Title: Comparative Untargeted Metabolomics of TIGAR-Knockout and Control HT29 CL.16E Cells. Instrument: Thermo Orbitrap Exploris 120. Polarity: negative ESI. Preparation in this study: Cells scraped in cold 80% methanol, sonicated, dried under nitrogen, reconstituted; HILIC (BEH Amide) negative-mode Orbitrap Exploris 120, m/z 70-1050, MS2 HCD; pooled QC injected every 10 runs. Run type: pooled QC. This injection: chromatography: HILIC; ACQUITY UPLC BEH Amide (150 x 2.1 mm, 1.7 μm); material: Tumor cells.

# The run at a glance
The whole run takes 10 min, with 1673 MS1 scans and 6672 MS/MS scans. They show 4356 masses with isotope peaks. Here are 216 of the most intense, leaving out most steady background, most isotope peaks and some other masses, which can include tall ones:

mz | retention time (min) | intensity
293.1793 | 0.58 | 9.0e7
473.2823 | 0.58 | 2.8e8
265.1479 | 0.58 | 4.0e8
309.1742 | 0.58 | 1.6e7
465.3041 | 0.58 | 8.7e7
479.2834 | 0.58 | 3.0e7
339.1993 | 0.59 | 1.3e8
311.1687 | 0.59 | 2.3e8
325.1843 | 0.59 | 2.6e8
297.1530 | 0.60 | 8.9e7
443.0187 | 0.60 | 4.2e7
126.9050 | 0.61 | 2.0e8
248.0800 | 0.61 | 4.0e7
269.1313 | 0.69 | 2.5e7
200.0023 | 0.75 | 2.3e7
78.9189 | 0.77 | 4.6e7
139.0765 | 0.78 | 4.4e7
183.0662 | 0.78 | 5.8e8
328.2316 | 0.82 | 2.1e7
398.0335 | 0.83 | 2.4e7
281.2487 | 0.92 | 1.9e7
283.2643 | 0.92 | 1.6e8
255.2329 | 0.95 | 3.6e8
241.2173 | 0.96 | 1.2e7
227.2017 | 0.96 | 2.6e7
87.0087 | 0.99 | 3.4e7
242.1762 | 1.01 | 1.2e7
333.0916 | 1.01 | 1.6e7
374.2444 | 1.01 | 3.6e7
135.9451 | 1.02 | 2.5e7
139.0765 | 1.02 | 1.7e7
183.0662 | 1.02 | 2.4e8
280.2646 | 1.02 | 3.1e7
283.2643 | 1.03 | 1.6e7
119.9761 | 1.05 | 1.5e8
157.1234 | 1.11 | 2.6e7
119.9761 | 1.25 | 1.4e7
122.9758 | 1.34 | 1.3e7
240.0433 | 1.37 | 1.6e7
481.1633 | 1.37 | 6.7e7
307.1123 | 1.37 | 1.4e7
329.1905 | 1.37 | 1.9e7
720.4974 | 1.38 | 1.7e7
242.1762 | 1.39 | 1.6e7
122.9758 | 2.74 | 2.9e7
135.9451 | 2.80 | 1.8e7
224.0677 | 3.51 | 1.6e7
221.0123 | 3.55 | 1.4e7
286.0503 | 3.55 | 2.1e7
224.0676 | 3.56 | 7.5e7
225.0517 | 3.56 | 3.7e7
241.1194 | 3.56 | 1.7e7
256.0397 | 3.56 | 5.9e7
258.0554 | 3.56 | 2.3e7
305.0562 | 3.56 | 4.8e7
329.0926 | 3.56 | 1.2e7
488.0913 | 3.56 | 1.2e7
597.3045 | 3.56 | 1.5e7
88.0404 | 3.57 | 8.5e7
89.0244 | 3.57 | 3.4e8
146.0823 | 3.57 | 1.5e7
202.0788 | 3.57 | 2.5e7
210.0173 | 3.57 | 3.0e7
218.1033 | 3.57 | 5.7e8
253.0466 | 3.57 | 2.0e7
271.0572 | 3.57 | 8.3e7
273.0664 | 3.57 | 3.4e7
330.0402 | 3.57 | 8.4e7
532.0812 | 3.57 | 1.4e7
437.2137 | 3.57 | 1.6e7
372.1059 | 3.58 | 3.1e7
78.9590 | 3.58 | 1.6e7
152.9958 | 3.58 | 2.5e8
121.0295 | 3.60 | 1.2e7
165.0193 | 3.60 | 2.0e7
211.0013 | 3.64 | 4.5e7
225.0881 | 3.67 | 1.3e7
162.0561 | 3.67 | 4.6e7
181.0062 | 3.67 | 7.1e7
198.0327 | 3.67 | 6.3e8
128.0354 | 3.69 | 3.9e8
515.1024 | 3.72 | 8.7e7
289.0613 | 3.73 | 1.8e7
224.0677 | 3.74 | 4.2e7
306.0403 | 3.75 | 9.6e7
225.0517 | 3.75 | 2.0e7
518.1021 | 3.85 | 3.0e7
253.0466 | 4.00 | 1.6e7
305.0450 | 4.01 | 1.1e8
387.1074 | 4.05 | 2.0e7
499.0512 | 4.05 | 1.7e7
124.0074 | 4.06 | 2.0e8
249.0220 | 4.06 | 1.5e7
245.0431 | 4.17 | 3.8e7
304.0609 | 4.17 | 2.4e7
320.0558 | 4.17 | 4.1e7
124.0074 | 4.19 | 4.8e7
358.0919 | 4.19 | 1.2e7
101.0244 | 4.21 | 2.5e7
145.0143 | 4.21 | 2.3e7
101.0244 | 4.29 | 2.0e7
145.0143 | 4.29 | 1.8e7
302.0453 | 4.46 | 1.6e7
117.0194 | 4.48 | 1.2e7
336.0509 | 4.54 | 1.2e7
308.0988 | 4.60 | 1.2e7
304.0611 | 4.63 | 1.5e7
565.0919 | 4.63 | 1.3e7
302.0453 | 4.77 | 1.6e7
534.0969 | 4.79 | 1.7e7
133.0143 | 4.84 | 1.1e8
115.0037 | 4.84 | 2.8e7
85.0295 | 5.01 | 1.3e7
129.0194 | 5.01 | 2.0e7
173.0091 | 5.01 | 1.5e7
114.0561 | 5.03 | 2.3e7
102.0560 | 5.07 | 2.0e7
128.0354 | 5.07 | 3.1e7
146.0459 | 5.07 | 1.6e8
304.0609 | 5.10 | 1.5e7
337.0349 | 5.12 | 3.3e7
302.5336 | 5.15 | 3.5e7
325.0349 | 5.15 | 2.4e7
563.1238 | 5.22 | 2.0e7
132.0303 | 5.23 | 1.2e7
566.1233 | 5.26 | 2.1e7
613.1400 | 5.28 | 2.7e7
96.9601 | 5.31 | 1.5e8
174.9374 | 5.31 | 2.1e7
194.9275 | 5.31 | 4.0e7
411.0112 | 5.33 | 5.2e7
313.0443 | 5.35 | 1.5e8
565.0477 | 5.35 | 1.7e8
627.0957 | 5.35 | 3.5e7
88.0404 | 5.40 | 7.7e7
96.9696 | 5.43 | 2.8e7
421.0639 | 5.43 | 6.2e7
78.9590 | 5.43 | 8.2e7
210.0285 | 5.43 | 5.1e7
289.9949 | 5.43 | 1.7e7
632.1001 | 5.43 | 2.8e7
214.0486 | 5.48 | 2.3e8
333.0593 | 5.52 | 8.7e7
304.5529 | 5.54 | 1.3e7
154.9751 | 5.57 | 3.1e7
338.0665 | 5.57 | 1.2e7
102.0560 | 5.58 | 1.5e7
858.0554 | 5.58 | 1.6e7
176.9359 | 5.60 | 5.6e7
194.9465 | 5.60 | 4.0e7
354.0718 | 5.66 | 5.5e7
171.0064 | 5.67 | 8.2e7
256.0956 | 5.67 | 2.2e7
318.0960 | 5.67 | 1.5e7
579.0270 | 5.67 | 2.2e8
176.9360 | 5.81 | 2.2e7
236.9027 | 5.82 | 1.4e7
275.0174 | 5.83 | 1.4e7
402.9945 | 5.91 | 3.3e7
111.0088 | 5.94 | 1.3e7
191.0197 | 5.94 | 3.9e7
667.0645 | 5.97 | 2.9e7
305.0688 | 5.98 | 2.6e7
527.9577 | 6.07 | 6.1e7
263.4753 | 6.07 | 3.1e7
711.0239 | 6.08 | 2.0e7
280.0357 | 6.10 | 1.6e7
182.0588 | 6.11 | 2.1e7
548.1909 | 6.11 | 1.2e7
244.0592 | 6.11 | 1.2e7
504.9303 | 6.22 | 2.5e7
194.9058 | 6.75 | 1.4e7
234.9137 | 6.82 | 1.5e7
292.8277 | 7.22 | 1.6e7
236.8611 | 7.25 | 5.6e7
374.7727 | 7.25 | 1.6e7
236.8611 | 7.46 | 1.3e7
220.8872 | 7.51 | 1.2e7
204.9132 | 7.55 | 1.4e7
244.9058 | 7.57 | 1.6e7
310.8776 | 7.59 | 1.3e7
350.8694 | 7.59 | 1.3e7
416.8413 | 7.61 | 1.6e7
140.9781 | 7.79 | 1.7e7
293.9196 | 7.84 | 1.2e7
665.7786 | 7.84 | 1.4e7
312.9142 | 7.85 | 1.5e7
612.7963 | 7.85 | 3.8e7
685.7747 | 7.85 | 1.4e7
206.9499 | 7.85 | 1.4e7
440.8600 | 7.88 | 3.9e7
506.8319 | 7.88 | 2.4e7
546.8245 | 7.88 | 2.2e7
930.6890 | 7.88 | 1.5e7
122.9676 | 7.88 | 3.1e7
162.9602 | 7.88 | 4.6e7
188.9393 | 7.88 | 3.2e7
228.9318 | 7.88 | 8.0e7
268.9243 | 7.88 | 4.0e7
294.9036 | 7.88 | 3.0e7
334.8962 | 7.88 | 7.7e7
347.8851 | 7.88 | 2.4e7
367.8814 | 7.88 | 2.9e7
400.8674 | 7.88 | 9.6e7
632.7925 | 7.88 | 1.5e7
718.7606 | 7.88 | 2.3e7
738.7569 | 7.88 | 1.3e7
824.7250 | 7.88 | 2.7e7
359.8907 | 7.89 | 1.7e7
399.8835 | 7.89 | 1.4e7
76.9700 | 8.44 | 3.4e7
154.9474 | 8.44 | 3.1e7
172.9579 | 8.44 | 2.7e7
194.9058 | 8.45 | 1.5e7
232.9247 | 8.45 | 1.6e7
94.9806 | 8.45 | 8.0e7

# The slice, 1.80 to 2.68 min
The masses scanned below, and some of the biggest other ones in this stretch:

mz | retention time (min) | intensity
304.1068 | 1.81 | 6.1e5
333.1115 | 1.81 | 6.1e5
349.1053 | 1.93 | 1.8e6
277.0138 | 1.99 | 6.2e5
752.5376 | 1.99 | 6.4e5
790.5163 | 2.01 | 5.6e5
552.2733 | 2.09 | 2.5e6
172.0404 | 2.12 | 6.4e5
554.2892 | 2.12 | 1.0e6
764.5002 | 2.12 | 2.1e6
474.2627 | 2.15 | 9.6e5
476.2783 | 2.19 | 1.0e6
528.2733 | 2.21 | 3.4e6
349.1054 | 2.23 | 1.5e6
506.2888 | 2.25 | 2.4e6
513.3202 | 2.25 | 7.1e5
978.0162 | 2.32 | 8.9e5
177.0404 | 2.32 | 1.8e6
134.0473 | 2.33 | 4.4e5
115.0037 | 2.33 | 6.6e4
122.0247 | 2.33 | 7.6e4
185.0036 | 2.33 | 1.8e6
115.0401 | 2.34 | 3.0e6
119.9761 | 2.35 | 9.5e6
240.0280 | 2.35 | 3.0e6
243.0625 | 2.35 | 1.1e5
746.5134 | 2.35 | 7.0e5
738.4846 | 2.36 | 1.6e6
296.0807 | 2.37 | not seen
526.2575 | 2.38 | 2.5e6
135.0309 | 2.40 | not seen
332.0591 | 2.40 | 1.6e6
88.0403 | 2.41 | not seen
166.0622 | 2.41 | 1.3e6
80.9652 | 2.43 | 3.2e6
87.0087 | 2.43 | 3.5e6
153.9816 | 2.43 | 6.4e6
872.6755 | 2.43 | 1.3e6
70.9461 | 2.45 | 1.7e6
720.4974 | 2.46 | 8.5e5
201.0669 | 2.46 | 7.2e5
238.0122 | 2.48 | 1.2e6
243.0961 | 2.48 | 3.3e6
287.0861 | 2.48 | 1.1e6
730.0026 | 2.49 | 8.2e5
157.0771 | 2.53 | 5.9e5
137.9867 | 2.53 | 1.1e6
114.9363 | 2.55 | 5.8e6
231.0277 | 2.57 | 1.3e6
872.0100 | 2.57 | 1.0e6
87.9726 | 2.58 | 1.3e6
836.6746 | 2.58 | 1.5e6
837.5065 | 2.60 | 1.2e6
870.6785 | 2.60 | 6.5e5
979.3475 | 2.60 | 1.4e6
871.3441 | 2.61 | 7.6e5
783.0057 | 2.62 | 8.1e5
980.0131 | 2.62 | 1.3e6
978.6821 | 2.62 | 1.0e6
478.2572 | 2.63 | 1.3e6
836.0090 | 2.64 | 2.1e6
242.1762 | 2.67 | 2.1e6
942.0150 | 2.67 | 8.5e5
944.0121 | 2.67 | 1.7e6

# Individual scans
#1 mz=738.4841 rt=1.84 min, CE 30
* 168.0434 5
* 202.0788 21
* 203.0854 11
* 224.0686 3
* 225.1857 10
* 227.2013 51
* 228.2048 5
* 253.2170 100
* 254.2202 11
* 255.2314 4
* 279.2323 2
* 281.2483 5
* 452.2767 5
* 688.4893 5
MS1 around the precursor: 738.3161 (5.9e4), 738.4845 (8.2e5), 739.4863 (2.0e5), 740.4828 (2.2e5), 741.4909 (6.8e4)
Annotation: Likely formula C38H74NO8P ([M+Cl]-, ion C38H74ClNO8P-). Confidence 0.89. Likely class: Glycerophospholipids.
Peaks: 225.1857 C14H25O2-; 227.2013 C14H27O2-; 253.2170 C16H29O2-; 281.2483 C18H33O2-

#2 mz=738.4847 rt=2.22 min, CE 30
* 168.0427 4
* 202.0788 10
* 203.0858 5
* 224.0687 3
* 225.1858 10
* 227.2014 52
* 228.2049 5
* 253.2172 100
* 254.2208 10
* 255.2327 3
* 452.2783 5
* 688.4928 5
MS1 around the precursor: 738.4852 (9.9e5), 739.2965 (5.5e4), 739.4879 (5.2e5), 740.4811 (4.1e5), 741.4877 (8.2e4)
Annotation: Likely formula C38H74NO8P ([M+Cl]-, ion C38H74ClNO8P-). Confidence 0.89. Likely class: Glycerophospholipids.
Peaks: 225.1858 C14H25O2-; 227.2014 C14H27O2-; 253.2172 C16H29O2-

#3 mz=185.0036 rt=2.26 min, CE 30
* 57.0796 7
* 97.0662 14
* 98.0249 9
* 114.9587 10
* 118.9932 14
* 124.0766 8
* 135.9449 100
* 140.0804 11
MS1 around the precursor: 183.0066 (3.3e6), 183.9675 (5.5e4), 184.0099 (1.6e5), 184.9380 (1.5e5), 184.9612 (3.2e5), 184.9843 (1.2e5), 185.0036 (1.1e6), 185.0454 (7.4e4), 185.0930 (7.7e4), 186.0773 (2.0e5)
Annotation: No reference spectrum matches. No confident formula. Fragments with one fitting formula: 98.0249 C4H4NO2-.

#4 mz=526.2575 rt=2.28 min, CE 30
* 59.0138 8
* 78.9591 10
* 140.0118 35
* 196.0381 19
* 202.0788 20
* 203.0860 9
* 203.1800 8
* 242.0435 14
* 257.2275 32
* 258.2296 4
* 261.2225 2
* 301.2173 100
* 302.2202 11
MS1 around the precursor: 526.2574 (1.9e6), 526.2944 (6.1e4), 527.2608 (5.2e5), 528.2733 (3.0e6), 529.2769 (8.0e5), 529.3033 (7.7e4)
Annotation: Likely formula C26H42NO8P ([M-H]-, ion C26H41NO8P-). Confidence 0.81. Likely class: Glycerophospholipids.
Structure candidates for C26H42NO8P [M-H]-, most likely first: CCC=CCC=CCC=CCC=CCC=CCCCC(=O)OC(COC=O)COP(=O)(O)OCCN (in silico) 9%; CCC=CCC=CCC=CCC=CCC=CCCCC(=O)OCC(COP(=O)(O)OCCN)OC=O (in silico) 7%; other 84%
Peaks: 59.0138 C2H3O2-; 78.9591 O3P-; 140.0118 C2H7NO4P-; 196.0381 C5H11NO5P-; 203.1800 C15H23-; 242.0435 C6H13NO7P-; 257.2275 C19H29-; 301.2173 C20H29O2-

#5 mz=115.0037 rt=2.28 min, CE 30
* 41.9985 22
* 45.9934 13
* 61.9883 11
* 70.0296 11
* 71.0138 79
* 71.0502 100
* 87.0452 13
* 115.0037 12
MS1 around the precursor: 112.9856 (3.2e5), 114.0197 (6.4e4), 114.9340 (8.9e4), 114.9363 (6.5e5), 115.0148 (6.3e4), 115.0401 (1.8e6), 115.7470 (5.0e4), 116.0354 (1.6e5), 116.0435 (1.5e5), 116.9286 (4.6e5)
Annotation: The ion is C4H3O4-.

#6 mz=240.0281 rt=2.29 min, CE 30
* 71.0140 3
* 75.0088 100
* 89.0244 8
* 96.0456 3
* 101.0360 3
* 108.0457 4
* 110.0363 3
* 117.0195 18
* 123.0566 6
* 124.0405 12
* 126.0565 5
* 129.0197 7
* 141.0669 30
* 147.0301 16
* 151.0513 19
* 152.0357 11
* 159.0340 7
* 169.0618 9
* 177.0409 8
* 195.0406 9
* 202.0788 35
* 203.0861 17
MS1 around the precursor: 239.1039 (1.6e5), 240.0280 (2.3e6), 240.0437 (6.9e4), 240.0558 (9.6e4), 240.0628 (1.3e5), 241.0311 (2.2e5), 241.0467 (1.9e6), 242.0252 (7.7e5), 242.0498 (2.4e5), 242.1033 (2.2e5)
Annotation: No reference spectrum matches. No confident formula. Fragments with one fitting formula: 147.0301 C5H7O5-, 129.0197 C5H5O4-, 126.0565 C6H8NO2-, 123.0566 C6H7N2O-, 117.0195 C4H5O4-, 89.0244 C3H5O3-, 75.0088 C2H3O3-.

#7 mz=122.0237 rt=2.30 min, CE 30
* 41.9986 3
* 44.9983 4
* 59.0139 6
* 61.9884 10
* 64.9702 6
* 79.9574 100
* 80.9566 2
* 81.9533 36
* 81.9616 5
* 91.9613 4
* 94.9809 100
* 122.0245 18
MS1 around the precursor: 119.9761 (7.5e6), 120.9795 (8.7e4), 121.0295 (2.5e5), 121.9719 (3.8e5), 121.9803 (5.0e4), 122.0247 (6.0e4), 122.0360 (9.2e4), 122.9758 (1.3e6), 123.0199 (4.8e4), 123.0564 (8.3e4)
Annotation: Reads as inorganic or metal-containing ion. Confidence 0.80. The spectrum may be mixed.

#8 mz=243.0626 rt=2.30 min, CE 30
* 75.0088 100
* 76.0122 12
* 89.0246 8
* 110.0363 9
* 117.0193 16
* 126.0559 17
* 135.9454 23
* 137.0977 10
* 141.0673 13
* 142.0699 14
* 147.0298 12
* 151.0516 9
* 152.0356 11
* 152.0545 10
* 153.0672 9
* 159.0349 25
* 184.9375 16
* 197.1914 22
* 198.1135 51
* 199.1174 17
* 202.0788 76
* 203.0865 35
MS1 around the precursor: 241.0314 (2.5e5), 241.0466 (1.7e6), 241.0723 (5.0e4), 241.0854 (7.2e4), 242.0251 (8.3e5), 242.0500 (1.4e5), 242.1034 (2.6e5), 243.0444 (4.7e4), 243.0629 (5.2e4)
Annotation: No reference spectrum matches. No confident formula. Fragments with one fitting formula: 153.0672 C7H9N2O2-, 147.0298 C5H7O5-, 141.0673 C6H9N2O2-, 126.0559 C6H8NO2-, 117.0193 C4H5O4-, 110.0363 C4H4N3O-, 89.0246 C3H5O3-, 75.0088 C2H3O3-.

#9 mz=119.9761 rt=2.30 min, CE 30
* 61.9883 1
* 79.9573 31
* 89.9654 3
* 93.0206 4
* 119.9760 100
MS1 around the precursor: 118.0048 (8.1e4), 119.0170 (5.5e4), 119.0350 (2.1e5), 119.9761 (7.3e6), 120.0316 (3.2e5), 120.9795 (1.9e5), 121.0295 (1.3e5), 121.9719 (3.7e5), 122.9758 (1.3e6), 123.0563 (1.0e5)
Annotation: Likely formula C2H3NO3S ([M-H]-, ion C2H2NO3S-). Confidence 0.99.
Structure candidates for C2H3NO3S [M-H]-, most likely first: cyanomethanesulfonic acid, N#CCS(=O)(=O)O 28%; 1H-azirine-2-sulfonic acid, O=S(=O)(O)C1=CN1 3%; other 69%
Peaks: 89.9654 CNO2S- (loss of CH2O); 119.9760 C2H2NO3S- (precursor)

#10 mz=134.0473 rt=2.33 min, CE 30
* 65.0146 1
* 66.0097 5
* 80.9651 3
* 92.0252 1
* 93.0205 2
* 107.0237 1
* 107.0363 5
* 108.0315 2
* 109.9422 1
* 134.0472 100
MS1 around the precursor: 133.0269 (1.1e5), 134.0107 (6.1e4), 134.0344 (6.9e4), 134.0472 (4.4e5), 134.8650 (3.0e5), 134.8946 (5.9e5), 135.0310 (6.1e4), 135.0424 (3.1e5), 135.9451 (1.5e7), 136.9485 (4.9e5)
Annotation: Likely formula C5H5N5 ([M-H]-, ion C5H4N5-). Confidence 0.98.
Peaks: 65.0146 C3HN2- (loss of C2H3N3); 92.0252 C4H2N3- (loss of CH2N2); 107.0363 C4H3N4- (loss of HCN); 134.0472 C5H4N5- (precursor)

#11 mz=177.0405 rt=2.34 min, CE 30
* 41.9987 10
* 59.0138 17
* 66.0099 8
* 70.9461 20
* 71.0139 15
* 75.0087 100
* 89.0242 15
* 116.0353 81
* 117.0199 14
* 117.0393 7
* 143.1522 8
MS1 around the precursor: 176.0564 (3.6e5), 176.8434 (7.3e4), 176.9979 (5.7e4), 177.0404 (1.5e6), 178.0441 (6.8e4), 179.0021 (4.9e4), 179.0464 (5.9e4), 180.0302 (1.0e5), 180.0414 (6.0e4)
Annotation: The ion is C6H9O6-. Confidence 1.00.
Peaks: 59.0138 C2H3O2-; 71.0139 C3H3O2-; 75.0087 C2H3O3-; 89.0242 C3H5O3- (loss of C3H4O3); 117.0199 C4H5O4- (loss of C2H4O2)

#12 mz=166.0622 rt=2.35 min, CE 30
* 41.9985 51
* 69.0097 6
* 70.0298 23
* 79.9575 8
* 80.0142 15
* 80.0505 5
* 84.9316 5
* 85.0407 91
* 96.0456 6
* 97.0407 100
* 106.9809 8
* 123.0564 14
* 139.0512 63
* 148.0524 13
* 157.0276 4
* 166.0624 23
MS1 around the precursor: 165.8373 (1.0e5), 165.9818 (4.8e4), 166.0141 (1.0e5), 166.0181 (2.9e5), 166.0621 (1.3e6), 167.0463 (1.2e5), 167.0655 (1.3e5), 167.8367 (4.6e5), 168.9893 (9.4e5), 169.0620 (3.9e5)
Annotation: Likely formula C7H9N3O2 ([M-H]-, ion C7H8N3O2-). Confidence 0.92.
Peaks: 41.9985 CNO-; 69.0097 C2HN2O- (loss of C5H7NO); 70.0298 C3H4NO- (loss of C4H4N2O); 80.0142 C4H2NO- (loss of C3H6N2O); 80.0505 C5H6N- (loss of C2H2N2O2); 85.0407 C3H5N2O- (loss of C4H3NO); 96.0456 C5H6NO- (loss of C2H2N2O); 97.0407 C4H5N2O- (loss of C3H3NO); 123.0564 C6H7N2O- (loss of HNCO); 139.0512 C6H7N2O2- (loss of HCN); 148.0524 C7H6N3O- (loss of H2O); 166.0624 C7H8N3O2- (precursor)

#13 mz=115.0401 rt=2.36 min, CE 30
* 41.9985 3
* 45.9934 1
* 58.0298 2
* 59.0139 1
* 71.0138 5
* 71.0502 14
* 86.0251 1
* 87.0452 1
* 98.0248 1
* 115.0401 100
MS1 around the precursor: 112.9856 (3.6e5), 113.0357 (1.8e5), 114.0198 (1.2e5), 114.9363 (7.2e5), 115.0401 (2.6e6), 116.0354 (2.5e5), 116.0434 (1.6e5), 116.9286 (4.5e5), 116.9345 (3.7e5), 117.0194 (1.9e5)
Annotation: [M-H]- of C5H8O3; best candidate, uncertain: 5-oxopentanoate, O=CCCCC(=O)O. Confidence 0.70.
Structure candidates for C5H8O3 [M-H]-, most likely first: 5-oxopentanoate, O=CCCCC(=O)O 70%; Levulinic acid, CC(=O)CCC(=O)O 4%; other 26%
Peaks: 59.0139 C2H3O2- (loss of C3H4O); 71.0138 C3H3O2- (loss of C2H4O); 71.0502 C4H7O- (loss of CO2); 87.0452 C4H7O2- (loss of CO); 115.0401 C5H7O3- (precursor)

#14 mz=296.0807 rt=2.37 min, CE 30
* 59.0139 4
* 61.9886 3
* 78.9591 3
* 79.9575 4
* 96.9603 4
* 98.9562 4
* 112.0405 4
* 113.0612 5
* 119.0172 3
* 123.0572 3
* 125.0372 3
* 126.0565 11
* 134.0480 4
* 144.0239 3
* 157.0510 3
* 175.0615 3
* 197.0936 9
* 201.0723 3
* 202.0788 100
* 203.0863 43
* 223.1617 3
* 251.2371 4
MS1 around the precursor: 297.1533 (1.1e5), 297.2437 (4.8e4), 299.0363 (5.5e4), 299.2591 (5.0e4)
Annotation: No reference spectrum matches. No confident formula. Fragments with one fitting formula: 126.0565 C6H8NO2-, 113.0612 C6H9O2-.

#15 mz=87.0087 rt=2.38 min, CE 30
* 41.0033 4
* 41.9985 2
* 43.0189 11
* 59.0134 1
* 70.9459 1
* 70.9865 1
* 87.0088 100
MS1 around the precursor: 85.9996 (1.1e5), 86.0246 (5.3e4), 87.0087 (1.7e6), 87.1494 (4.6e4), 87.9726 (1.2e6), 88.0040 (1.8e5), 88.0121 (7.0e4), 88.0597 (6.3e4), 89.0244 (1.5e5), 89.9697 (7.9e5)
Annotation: The ion is C3H3O3-. Confidence 1.00.
Peaks: 41.0033 C2HO- (loss of CH2O2); 43.0189 C2H3O- (loss of CO2); 59.0134 C2H3O2- (loss of CO); 87.0088 C3H3O3- (precursor)

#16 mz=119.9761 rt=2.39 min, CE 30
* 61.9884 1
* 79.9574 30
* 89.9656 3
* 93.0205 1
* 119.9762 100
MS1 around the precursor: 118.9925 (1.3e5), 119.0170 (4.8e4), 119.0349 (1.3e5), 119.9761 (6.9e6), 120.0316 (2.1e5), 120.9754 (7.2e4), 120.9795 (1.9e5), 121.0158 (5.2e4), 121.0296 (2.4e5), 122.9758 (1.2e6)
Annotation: Likely formula C2H3NO3S ([M-H]-, ion C2H2NO3S-). Confidence 0.96.
Structure candidates for C2H3NO3S [M-H]-, most likely first: cyanomethanesulfonic acid, N#CCS(=O)(=O)O 33%; 1H-azirine-2-sulfonic acid, O=S(=O)(O)C1=CN1 4%; N-(oxomethylidene)methanesulfonamide, CS(=O)(=O)N=C=O 3%; methyl azanylidynemethanesulfonate, COS(=O)(=O)C#N 3%; other 57%
Peaks: 89.9656 CNO2S- (loss of CH2O); 119.9762 C2H2NO3S- (precursor)

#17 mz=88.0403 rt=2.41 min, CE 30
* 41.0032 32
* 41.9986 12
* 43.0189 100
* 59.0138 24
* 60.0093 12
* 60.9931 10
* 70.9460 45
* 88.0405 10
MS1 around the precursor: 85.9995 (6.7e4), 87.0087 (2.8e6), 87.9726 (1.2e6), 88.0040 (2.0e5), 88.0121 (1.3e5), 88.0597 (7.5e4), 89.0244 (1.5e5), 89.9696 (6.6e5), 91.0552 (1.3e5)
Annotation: Likely formula C3H7NO2 ([M-H]-, ion C3H6NO2-). Confidence 1.00.
Structure candidates for C3H7NO2 [M-H]-, most likely first: beta-Alanine, NCCC(=O)O 9%; Alanine, CC(N)C(=O)O 6%; other 85%
Peaks: 41.0032 C2HO- (loss of CH5NO); 41.9986 CNO- (loss of C2H6O); 43.0189 C2H3O- (loss of CH3NO); 59.0138 C2H3O2- (loss of CH3N); 60.0093 CH2NO2- (loss of C2H4); 88.0405 C3H6NO2- (precursor)

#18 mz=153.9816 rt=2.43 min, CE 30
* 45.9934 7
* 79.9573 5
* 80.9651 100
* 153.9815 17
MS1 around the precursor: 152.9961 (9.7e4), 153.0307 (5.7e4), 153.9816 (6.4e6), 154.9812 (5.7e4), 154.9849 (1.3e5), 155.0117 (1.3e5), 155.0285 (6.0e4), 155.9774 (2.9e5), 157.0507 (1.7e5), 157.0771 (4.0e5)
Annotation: [M-H]- of C2H5NO5S; a weak lead is 2-nitroethanesulfonic acid, O=[N+]([O-])CCS(=O)(=O)O or something close to it. Confidence 0.52. Likely class: Organic sulfonic acids and derivatives.
Structure candidates for C2H5NO5S [M-H]-, most likely first: 2-nitroethanesulfonic acid, O=[N+]([O-])CCS(=O)(=O)O 47%; other 53%
Peaks: 80.9651 HO3S- (loss of C2H3NO2); 153.9815 C2H4NO5S- (precursor)

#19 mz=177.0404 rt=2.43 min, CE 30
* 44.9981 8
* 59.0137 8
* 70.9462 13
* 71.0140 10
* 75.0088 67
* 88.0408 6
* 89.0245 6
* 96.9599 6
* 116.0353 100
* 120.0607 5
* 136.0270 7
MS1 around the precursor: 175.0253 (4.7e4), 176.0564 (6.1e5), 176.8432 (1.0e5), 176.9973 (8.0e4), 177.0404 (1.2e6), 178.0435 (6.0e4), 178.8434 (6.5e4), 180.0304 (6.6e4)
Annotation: Likely formula C6H10O6 ([M-H]-, ion C6H9O6-). Much of the strong signal is not assigned to this ion.

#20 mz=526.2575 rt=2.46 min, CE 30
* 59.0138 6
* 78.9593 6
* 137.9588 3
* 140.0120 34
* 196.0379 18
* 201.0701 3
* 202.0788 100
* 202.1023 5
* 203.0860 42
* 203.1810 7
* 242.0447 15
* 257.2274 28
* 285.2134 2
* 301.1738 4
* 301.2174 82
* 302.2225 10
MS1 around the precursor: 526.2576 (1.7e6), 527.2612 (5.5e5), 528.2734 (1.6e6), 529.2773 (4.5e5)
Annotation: Likely formula C26H42NO8P ([M-H]-, ion C26H41NO8P-). Confidence 0.83. Likely class: Glycerophospholipids.
Structure candidates for C26H42NO8P [M-H]-, most likely first: CCC=CCC=CCC=CCC=CCC=CCCCC(=O)OC(COC=O)COP(=O)(O)OCCN (in silico) 9%; CCC=CCC=CCC=CCC=CCC=CCCCC(=O)OCC(COP(=O)(O)OCCN)OC=O (in silico) 7%; other 84%
Peaks: 59.0138 C2H3O2-; 78.9593 O3P-; 140.0120 C2H7NO4P-; 196.0379 C5H11NO5P-; 203.1810 C15H23-; 257.2274 C19H29-; 301.2174 C20H29O2-

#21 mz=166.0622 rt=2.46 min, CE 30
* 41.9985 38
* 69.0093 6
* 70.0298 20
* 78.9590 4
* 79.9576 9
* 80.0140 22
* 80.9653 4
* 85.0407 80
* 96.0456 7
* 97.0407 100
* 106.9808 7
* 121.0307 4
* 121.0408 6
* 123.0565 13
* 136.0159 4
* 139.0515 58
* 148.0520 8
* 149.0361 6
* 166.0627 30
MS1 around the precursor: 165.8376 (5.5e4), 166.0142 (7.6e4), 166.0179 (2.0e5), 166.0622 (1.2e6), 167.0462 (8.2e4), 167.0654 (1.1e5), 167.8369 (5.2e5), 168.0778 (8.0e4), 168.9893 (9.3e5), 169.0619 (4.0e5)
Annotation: The ion is C7H8N3O2-. Confidence 0.99.
Peaks: 41.9985 CNO-; 69.0093 C2HN2O- (loss of C5H7NO); 70.0298 C3H4NO- (loss of C4H4N2O); 80.0140 C4H2NO- (loss of C3H6N2O); 85.0407 C3H5N2O- (loss of C4H3NO); 96.0456 C5H6NO- (loss of C2H2N2O); 97.0407 C4H5N2O- (loss of C3H3NO); 121.0408 C6H5N2O- (loss of CH3NO); 123.0565 C6H7N2O- (loss of HNCO); 139.0515 C6H7N2O2- (loss of HCN); 148.0520 C7H6N3O- (loss of H2O); 149.0361 C7H5N2O2- (loss of NH3); 166.0627 C7H8N3O2- (precursor)

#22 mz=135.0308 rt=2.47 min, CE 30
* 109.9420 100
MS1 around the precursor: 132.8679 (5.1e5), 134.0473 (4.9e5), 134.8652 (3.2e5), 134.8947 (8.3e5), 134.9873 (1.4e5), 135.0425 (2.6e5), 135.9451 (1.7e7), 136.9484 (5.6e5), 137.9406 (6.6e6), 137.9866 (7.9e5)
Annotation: Best ion formula, uncertain: C5H3N4O-. Much of the strong signal is not assigned to this ion.

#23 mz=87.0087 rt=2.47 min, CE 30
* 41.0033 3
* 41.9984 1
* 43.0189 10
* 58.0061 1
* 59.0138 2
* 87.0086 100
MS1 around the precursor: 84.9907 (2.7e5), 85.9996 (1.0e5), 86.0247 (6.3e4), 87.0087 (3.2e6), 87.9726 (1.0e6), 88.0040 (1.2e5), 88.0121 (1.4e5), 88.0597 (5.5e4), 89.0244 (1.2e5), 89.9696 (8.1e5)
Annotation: The ion is C3H3O3-. Confidence 1.00.
Peaks: 41.0033 C2HO- (loss of CH2O2); 43.0189 C2H3O- (loss of CO2); 59.0138 C2H3O2- (loss of CO); 87.0086 C3H3O3- (precursor)

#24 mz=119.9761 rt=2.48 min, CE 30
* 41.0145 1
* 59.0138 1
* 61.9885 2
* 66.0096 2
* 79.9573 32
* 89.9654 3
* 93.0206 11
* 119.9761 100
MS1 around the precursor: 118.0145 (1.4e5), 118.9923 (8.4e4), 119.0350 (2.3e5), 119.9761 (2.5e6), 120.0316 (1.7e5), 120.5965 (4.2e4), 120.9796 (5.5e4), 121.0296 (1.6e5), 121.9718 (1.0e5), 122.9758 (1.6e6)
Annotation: Likely formula C2H3NO3S ([M-H]-, ion C2H2NO3S-). Confidence 0.97.
Structure candidates for C2H3NO3S [M-H]-, most likely first: cyanomethanesulfonic acid, N#CCS(=O)(=O)O 42%; N-(oxomethylidene)methanesulfonamide, CS(=O)(=O)N=C=O 7%; methyl azanylidynemethanesulfonate, COS(=O)(=O)C#N 7%; 1H-azirine-2-sulfonic acid, O=S(=O)(O)C1=CN1 4%; other 40%
Peaks: 89.9654 CNO2S- (loss of CH2O); 119.9761 C2H2NO3S- (precursor)

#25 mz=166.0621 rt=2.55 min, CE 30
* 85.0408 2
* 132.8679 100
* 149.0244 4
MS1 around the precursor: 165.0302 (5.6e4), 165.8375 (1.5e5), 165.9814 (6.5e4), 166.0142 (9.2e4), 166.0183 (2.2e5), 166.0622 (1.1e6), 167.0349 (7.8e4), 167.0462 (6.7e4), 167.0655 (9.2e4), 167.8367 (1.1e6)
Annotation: The ion is C7H8N3O2-. A better scan would help confirm this. Much of the strong signal is not assigned to this ion.

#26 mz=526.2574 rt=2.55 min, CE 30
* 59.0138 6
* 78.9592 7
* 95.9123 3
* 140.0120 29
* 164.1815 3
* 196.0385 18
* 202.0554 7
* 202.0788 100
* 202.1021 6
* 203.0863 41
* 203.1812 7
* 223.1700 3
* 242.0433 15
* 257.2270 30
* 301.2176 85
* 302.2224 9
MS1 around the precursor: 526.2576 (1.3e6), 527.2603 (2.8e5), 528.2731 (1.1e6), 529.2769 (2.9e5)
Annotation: Likely formula C26H42NO8P ([M-H]-, ion C26H41NO8P-). Confidence 0.83. Likely class: Glycerophospholipids.
Structure candidates for C26H42NO8P [M-H]-, most likely first: CCC=CCC=CCC=CCC=CCC=CCCCC(=O)OC(COC=O)COP(=O)(O)OCCN (in silico) 9%; CCC=CCC=CCC=CCC=CCC=CCCCC(=O)OCC(COP(=O)(O)OCCN)OC=O (in silico) 7%; other 84%
Peaks: 59.0138 C2H3O2-; 78.9592 O3P-; 140.0120 C2H7NO4P-; 196.0385 C5H11NO5P-; 203.1812 C15H23-; 242.0433 C6H13NO7P-; 257.2270 C19H29-; 301.2176 C20H29O2-

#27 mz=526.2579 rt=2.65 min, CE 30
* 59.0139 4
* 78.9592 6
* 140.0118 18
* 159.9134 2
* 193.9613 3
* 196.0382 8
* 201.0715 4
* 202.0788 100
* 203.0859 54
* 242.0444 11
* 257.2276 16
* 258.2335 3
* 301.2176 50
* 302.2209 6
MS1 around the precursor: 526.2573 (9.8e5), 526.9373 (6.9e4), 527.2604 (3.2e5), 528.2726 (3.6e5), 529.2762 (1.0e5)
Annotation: Likely formula C26H42NO8P ([M-H]-, ion C26H41NO8P-). Confidence 0.83.
Structure candidates for C26H42NO8P [M-H]-, most likely first: CCC=CCC=CCC=CCC=CCC=CCCCC(=O)OC(COC=O)COP(=O)(O)OCCN (in silico) 9%; CCC=CCC=CCC=CCC=CCC=CCCCC(=O)OCC(COP(=O)(O)OCCN)OC=O (in silico) 7%; other 84%
Peaks: 59.0139 C2H3O2-; 78.9592 O3P-; 140.0118 C2H7NO4P-; 196.0382 C5H11NO5P-; 242.0444 C6H13NO7P-; 257.2276 C19H29-; 301.2176 C20H29O2-

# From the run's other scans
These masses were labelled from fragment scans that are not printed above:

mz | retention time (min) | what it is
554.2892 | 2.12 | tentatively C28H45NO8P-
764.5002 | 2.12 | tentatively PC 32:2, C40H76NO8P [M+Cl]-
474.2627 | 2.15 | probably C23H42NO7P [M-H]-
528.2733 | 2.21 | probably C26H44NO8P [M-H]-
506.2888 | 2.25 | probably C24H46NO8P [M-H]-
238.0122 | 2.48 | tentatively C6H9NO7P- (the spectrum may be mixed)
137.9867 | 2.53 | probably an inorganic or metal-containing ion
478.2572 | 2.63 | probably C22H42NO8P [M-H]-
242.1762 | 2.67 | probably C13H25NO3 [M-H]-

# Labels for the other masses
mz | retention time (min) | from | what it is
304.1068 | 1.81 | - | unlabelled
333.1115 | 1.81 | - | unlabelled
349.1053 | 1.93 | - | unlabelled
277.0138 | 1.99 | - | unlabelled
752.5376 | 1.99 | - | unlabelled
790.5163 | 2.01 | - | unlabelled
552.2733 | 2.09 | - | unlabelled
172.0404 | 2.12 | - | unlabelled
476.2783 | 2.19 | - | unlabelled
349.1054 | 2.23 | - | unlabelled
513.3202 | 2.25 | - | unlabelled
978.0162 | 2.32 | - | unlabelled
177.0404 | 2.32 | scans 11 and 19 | probably C6H10O6 [M-H]- (the spectrum may be mixed)
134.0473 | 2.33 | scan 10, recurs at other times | probably C5H5N5 [M-H]- (perhaps background, or a peak's tail)
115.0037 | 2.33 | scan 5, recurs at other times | probably C4H3O4- (perhaps background, or a peak's tail)
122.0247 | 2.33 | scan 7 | probably an inorganic or metal-containing ion
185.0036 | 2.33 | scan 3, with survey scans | probably an isotope peak of 183.0066
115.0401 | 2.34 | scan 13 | tentatively 5-oxopentanoate, C5H8O3 [M-H]-
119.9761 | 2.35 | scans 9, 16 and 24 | probably C2H3NO3S [M-H]-
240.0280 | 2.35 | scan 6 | unlabelled
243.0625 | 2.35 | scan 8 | unlabelled
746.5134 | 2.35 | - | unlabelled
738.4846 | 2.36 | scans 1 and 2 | probably C38H74NO8P [M+Cl]-
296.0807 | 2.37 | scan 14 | unlabelled
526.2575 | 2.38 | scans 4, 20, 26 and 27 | probably C26H42NO8P [M-H]-
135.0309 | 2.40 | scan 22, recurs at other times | tentatively C5H3N4O- (the spectrum may be mixed) (not in the survey scan, so doubtful) (perhaps background, or a peak's tail)
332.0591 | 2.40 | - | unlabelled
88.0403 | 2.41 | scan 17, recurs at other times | probably C3H7NO2 [M-H]- (not in the survey scan, so doubtful) (perhaps background, or a peak's tail)
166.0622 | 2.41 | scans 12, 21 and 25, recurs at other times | probably C7H9N3O2 [M-H]- (perhaps background, or a peak's tail)
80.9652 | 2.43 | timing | probably an in-source fragment of the molecule that gives 153.9816 (tentatively 2-nitroethanesulfonic acid or an isomer)
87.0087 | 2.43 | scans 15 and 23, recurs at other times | C3H3O3- (perhaps background, or a peak's tail)
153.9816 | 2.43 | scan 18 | tentatively 2-nitroethanesulfonic acid or an isomer, C2H5NO5S [M-H]-
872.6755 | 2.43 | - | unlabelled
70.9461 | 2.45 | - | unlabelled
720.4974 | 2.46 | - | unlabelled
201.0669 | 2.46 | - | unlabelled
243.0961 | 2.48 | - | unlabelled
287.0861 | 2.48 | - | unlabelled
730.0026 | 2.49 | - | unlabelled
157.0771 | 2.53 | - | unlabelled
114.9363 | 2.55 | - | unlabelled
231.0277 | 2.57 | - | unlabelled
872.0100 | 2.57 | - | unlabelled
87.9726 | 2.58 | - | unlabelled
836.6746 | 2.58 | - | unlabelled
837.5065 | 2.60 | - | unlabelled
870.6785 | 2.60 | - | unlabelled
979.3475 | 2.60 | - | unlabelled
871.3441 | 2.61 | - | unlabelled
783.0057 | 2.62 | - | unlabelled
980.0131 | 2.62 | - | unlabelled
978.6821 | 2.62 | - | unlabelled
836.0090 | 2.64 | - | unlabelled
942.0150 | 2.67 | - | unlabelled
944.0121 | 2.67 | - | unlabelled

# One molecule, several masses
- At 2.43 min, 2 masses probably come from one molecule, tentatively 2-nitroethanesulfonic acid or an isomer (C2H5NO5S): 153.9816 [M-H]- and 80.9652 fragment.